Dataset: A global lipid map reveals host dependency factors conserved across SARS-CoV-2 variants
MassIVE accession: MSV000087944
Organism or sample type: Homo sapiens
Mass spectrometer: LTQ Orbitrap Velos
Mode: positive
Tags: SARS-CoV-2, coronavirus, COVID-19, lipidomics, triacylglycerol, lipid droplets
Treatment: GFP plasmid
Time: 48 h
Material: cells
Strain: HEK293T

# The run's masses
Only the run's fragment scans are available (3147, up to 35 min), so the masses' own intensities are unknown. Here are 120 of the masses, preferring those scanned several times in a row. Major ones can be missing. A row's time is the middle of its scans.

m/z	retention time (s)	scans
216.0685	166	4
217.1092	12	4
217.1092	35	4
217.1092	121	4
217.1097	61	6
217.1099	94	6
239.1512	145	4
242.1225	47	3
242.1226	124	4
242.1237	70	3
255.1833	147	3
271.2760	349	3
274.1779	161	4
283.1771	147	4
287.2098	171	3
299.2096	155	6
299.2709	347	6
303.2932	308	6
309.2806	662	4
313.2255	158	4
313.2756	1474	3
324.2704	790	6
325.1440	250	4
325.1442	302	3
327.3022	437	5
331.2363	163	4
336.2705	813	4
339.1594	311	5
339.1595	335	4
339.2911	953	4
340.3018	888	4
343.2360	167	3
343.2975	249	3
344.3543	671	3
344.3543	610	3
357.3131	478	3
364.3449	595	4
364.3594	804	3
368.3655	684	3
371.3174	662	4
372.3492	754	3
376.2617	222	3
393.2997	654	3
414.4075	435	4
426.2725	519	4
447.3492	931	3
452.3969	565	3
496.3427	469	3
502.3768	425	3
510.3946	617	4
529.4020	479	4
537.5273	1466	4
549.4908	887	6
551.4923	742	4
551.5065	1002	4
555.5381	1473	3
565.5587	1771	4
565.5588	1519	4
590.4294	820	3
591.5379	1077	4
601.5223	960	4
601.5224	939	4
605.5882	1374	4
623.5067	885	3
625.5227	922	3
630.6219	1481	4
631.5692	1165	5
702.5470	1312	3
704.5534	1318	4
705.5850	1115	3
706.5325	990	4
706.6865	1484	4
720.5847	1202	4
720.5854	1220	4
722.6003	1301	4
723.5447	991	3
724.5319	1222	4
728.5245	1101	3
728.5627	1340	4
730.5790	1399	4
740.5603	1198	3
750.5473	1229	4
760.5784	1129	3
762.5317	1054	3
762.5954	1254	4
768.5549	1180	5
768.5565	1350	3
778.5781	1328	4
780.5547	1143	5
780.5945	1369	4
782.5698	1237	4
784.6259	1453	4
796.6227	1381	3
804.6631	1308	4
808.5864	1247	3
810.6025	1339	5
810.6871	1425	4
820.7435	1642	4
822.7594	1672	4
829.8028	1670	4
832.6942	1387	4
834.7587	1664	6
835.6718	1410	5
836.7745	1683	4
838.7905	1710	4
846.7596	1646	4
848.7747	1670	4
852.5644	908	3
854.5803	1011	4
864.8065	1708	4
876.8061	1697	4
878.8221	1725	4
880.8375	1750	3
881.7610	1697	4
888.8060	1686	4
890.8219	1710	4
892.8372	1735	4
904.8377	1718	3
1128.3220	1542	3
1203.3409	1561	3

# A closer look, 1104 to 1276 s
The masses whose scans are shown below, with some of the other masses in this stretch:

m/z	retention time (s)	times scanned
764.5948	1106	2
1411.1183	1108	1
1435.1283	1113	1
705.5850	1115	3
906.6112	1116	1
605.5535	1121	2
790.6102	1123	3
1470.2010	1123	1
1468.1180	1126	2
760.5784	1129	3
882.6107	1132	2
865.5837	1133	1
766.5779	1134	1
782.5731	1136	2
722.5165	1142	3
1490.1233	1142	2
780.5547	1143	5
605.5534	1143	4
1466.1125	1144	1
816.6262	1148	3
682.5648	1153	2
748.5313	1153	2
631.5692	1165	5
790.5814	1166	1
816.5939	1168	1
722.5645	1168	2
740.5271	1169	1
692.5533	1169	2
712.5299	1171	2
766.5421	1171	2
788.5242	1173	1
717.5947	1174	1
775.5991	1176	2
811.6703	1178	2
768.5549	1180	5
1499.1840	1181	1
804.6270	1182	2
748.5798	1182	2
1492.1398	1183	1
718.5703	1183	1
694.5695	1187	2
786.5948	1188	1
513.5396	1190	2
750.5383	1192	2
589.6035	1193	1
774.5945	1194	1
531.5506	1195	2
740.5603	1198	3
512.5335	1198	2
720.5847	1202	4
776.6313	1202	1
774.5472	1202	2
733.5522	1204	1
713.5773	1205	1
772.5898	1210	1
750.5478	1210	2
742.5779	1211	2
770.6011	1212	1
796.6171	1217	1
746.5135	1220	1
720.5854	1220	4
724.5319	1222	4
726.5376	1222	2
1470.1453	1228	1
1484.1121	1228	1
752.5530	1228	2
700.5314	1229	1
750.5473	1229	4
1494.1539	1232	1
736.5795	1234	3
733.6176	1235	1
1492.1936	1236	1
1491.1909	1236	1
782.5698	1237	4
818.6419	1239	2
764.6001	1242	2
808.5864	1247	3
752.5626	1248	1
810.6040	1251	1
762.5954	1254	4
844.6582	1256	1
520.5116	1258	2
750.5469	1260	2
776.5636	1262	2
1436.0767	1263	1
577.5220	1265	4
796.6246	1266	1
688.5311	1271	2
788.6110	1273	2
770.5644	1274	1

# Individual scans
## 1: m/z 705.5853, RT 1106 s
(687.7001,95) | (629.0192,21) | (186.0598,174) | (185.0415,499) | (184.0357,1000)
Ion formula probably C47H77O4+. This scan alone may not settle the call. Some main peaks are unassigned, so the spectrum may be mixed.

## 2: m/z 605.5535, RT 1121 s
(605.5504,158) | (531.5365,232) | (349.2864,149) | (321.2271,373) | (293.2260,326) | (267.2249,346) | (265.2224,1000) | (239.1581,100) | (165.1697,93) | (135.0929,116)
Composition C39H73O4+; not identified further. This scan alone may not settle the call. Some main peaks are unassigned, so the spectrum may be mixed.

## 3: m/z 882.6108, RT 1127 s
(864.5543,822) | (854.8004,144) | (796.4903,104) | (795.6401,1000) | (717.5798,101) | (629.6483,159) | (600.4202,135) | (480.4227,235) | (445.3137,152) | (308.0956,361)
Ion formula probably C45H89NO13P+. Another ion of the same compound would help confirm this.

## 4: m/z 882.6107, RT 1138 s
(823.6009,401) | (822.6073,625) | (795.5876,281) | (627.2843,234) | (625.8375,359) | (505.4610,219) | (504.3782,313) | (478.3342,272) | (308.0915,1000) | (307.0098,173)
Ion formula probably C45H89NO13P+. Another ion of the same compound would help confirm this.

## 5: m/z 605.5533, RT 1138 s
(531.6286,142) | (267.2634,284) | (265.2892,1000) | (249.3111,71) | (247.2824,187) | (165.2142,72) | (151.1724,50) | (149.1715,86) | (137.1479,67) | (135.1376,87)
Ion formula probably C39H73O4+.

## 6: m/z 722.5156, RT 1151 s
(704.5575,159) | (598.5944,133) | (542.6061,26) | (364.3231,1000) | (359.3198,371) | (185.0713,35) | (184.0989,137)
Tentatively the lipid PE 36:4 (C41H74NO8P, [M+H-H2O]+). This scan alone may not settle the call. (p = 0.67).
Peak formulas, by exact mass: 184.0989 = C9H14NO3+ | 359.3198 = C24H41NO+• | 364.3231 = C23H42NO2+

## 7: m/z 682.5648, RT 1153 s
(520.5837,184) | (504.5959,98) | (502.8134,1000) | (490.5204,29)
Reads as inorganic or metal-containing ion. (p = 0.80)

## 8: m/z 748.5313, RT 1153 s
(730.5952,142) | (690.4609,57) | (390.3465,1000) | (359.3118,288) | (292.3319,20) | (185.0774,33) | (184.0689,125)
Composition C43H75NO7P+; not identified further. This scan alone may not settle the call.

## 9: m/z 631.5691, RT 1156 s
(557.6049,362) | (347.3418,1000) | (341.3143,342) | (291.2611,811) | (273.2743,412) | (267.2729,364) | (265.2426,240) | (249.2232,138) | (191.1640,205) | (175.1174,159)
Ion formula probably C41H75O4+. This scan alone may not settle the call. Some main peaks are unassigned, so the spectrum may be mixed.

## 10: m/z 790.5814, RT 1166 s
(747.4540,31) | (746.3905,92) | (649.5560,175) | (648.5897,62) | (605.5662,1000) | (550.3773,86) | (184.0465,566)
Ion formula probably C46H81NO7P+. This scan alone may not settle the call.

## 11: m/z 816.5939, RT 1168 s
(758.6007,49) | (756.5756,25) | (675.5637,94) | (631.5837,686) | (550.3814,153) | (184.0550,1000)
Ion formula probably C48H83NO7P+. This scan alone may not settle the call. Some main peaks are unassigned, so the spectrum may be mixed.

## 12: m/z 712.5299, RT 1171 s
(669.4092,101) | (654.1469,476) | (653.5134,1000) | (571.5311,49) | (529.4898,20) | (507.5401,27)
Composition C38H76NNaO7P+; not identified further. This scan alone may not settle the call.

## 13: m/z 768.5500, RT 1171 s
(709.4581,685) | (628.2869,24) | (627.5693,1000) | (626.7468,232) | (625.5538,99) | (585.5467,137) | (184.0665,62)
Ion formula probably C43H77NO8P+. The selected precursor is its M+2 isotope peak.

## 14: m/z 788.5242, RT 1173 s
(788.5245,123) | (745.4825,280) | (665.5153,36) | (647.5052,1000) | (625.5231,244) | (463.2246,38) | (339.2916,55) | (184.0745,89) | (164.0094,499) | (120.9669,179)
Ion formula probably C43H76NNaO8P+. (p = 0.84). Class: Glycerophospholipids.
Peak formulas, by exact mass: 164.0094 = C2H8NNaO4P+ | 339.2916 = C21H39O3+ | 625.5231 = C41H69O4+ | 745.4825 = C41H71NaO8P+ (C2H5N lost) | 788.5245 = precursor

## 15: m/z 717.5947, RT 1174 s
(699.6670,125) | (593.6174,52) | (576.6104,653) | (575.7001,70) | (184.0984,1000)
Tentatively the lipid PE-Cer 38:1;O2 (C40H81N2O6P, [M+H]+). This scan alone may not settle the call. (p = 0.69).
Peak formulas, by exact mass: 184.0984 = C9H14NO3+ | 576.6104 = C39H78NO+

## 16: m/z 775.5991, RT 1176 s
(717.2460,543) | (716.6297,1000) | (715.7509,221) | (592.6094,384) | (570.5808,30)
Ion formula probably C42H84N2O8P+.

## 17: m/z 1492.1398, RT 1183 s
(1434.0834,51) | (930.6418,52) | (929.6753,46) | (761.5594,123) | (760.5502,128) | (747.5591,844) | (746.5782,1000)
Ion formula probably C82H161N2O16P2+. Another ion of the same compound would help confirm this. Some main peaks are unassigned, so the spectrum may be mixed.

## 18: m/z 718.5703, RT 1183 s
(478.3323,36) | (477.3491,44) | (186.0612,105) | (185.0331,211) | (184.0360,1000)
Ion formula probably C40H79NO7P+. The selected precursor is its M+2 isotope peak.

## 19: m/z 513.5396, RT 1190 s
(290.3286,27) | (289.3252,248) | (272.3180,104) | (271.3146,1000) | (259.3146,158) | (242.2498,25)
Reads as inorganic or metal-containing ion. This scan alone may not settle the call. (p = 0.78)

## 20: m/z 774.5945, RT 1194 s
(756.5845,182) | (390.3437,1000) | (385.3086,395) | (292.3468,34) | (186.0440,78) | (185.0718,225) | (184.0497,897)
Ion formula probably C46H80NO8+. This scan alone may not settle the call. Some main peaks are unassigned, so the spectrum may be mixed.

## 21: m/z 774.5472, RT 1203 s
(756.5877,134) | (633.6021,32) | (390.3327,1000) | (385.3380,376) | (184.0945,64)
Composition C45H77NO7P+; not identified further. This scan alone may not settle the call.

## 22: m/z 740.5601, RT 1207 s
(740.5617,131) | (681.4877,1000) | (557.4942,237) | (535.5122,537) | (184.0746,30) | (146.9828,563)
Tentatively the lipid PC O-32:1 (C40H80NO7P, [M+Na]+). (p = 0.55).
Peak formulas, by exact mass: 146.9828 = C2H5NaO4P+ | 535.5122 = C35H67O3+ | 557.4942 = C35H66NaO3+ | 681.4877 = C37H71NaO7P+ (C3H9N lost) | 740.5617 = precursor

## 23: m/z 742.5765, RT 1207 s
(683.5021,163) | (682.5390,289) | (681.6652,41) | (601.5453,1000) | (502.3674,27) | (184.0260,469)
Ion formula probably C42H81NO7P+.

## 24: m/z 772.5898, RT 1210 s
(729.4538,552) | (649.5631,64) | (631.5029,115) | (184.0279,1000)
Composition C43H83NO8P+; not identified further. This scan alone may not settle the call.

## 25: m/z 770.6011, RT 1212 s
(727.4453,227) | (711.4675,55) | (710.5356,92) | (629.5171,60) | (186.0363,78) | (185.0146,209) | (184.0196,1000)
Ion formula probably C44H83NO7P+. The selected precursor is its M+2 isotope peak.

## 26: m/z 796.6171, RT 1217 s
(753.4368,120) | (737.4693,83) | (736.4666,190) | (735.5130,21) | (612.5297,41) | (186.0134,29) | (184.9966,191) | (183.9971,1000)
Ion formula probably C46H85NO7P+. The selected precursor is its M+2 isotope peak.

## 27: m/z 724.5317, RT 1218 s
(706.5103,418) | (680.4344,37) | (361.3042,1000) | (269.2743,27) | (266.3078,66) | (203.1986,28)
Ion formula probably C41H75NO7P+. (p = 0.60)

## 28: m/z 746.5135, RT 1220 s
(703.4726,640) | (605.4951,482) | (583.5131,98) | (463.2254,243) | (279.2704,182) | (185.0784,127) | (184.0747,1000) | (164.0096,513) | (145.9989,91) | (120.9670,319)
Ion formula probably C41H74NNaO7P+. (p = 0.72). Class: Glycerophospholipids.
Peak formulas, by exact mass: 145.9989 = C2H6NNaO3P+ | 164.0096 = C2H8NNaO4P+ | 279.2704 = C19H35O+ | 463.2254 = C23H37NaO6P+ | 583.5131 = C39H67O3+ | 703.4726 = C39H69NaO7P+ (C2H5N lost)

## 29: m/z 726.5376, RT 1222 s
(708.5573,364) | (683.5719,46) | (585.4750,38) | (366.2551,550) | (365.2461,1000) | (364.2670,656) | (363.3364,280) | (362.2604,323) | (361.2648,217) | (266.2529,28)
Ion formula probably C41H75NO7P+. The selected precursor is its M+2 isotope peak.

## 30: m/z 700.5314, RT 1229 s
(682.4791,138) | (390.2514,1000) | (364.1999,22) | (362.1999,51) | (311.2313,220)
Ion formula probably C39H75NO7P+.

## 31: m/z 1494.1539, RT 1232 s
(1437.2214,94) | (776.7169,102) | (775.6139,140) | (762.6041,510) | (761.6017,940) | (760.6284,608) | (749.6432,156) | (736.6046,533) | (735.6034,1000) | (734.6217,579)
Ion formula probably C80H164N2NaO16P2+. Another ion of the same compound would help confirm this. Some main peaks are unassigned, so the spectrum may be mixed.

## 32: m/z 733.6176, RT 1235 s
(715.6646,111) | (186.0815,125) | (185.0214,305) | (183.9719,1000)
Ion formula probably C41H84N2O6P+. The selected precursor is its M+2 isotope peak.

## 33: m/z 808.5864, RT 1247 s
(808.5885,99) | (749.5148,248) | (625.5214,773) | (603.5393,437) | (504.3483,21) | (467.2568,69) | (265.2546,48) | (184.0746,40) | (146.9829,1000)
Likely formula C44H84NO8P ([M+Na]+, ion C44H84NNaO8P+). (p = 0.70). Class: Glycerophospholipids.
Peak formulas, by exact mass: 146.9829 = C2H5NaO4P+ | 265.2546 = C18H33O+ | 467.2568 = C23H41NaO6P+ | 603.5393 = C39H71O4+ | 749.5148 = C41H75NaO8P+ (C3H9N lost) | 808.5885 = precursor

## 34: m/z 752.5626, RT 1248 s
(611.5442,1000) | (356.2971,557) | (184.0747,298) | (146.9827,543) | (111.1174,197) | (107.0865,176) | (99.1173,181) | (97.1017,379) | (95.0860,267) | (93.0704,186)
Composition C43H79NO7P+; not identified further. (p = 0.99).
Peak formulas, by exact mass: 93.0704 = C7H9+ | 95.0860 = C7H11+ | 97.1017 = C7H13+ | 99.1173 = C7H15+ | 107.0865 = C8H11+ | 111.1174 = C8H15+ | 184.0747 = C5H15NO4P+ | 356.2971 = C24H38NO+ | 611.5442 = C41H71O3+

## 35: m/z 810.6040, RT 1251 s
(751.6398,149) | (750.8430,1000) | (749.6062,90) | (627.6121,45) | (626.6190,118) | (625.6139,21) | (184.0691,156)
Ion formula probably C46H85NO8P+. This scan alone may not settle the call. Some main peaks are unassigned, so the spectrum may be mixed.

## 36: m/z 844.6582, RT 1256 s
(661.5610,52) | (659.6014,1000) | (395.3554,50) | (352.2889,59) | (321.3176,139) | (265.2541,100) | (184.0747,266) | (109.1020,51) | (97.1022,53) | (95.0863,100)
Low-mass fragments fit 109.1020 C8H13+, 97.1022 C7H13+, 95.0863 C7H11+.

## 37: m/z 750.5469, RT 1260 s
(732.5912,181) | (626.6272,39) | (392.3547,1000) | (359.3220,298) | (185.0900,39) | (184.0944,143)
Likely the lipid PE 38:4 (C43H78NO8P, [M+H-H2O]+). (p = 0.84).
Peak formulas, by exact mass: 392.3547 = C25H46NO2+

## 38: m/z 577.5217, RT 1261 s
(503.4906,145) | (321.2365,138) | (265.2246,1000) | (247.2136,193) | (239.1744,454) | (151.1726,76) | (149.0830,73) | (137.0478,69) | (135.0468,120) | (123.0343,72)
Composition C37H69O4+; not identified further. This scan alone may not settle the call. Some main peaks are unassigned, so the spectrum may be mixed.

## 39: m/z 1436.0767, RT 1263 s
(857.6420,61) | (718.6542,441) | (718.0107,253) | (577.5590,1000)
Ion formula probably C78H153N2O16P2+. Another ion of the same compound would help confirm this. Some main peaks are unassigned, so the spectrum may be mixed.

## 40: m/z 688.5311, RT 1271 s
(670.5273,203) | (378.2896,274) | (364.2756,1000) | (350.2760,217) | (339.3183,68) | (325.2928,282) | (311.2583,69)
Tentatively the lipid PE 33:0 (C38H76NO8P, [M+H-H2O]+). This scan alone may not settle the call. (p = 0.69)

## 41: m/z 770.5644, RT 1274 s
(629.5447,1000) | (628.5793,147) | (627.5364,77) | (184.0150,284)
Ion formula probably C43H79NO8P+. The selected precursor is its M+2 isotope peak. (p = 0.51)

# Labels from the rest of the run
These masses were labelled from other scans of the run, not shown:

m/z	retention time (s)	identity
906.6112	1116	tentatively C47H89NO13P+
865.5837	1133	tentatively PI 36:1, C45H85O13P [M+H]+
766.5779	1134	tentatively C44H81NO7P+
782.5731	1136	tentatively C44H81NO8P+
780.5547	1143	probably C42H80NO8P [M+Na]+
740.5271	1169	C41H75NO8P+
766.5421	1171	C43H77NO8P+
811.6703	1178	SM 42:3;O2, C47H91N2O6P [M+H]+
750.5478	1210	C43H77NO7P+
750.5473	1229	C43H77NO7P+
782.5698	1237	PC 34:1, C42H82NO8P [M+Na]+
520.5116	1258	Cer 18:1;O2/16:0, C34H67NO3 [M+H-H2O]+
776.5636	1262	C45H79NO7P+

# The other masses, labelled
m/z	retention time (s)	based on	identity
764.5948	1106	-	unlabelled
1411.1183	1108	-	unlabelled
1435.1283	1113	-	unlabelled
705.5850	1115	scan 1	tentatively C47H77O4+ (the spectrum may be mixed)
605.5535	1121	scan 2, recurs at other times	probably C39H73O4+ (the spectrum may be mixed) (perhaps background, or a peak's tail)
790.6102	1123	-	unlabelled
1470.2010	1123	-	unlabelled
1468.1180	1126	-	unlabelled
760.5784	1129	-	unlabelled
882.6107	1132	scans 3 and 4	tentatively C45H89NO13P+
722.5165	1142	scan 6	tentatively PE 36:4, C41H74NO8P [M+H-H2O]+
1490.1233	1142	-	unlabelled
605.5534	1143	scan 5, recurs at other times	tentatively C39H73O4+ (perhaps background, or a peak's tail)
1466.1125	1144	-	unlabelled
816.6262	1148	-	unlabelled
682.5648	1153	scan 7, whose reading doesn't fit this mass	unlabelled
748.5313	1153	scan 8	probably C43H75NO7P+
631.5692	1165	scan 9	tentatively C41H75O4+ (the spectrum may be mixed)
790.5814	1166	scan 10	tentatively C46H81NO7P+
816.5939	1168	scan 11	tentatively C48H83NO7P+ (the spectrum may be mixed)
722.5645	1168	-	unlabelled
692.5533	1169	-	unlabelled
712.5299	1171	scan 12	probably C38H76NNaO7P+
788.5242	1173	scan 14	tentatively C43H76NNaO8P+
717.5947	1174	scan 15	tentatively PE-Cer 38:1;O2, C40H81N2O6P [M+H]+
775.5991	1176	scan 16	tentatively C42H84N2O8P+
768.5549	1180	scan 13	perhaps an isotope peak of C43H77NO8P+
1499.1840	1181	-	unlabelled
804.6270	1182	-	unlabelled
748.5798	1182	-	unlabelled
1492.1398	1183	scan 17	tentatively C82H161N2O16P2+ (the spectrum may be mixed)
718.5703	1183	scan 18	perhaps an isotope peak of C40H79NO7P+
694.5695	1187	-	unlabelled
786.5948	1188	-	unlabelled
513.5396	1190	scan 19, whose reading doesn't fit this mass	unlabelled
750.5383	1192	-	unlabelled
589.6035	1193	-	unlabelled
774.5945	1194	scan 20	tentatively C46H80NO8+ (the spectrum may be mixed)
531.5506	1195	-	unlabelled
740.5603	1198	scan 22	tentatively PC O-32:1, C40H80NO7P [M+Na]+
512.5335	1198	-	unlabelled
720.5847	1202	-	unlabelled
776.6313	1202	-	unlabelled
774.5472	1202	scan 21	probably C45H77NO7P+
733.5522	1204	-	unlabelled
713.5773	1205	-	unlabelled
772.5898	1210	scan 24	probably C43H83NO8P+
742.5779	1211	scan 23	tentatively C42H81NO7P+
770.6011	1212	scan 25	perhaps an isotope peak of C44H83NO7P+
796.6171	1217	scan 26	perhaps an isotope peak of C46H85NO7P+
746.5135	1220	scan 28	tentatively C41H74NNaO7P+
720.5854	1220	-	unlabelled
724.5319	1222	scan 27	tentatively C41H75NO7P+
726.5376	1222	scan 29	perhaps an isotope peak of C41H75NO7P+
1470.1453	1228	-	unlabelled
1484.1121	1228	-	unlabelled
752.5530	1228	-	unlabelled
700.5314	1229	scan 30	tentatively C39H75NO7P+
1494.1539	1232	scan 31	tentatively C80H164N2NaO16P2+ (the spectrum may be mixed)
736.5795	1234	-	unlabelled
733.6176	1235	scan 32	perhaps an isotope peak of C41H84N2O6P+
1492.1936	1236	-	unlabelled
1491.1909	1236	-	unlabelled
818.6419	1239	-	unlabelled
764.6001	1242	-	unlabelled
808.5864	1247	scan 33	probably C44H84NO8P [M+Na]+
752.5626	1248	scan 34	C43H79NO7P+
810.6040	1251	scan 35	tentatively C46H85NO8P+ (the spectrum may be mixed)
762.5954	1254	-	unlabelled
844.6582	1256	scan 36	unlabelled
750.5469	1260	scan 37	likely PE 38:4, C43H78NO8P [M+H-H2O]+
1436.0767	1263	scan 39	tentatively C78H153N2O16P2+ (the spectrum may be mixed)
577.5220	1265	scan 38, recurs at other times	probably C37H69O4+ (the spectrum may be mixed) (perhaps background, or a peak's tail)
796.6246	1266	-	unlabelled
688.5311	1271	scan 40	tentatively PE 33:0, C38H76NO8P [M+H-H2O]+
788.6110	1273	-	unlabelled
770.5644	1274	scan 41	perhaps an isotope peak of C43H79NO8P+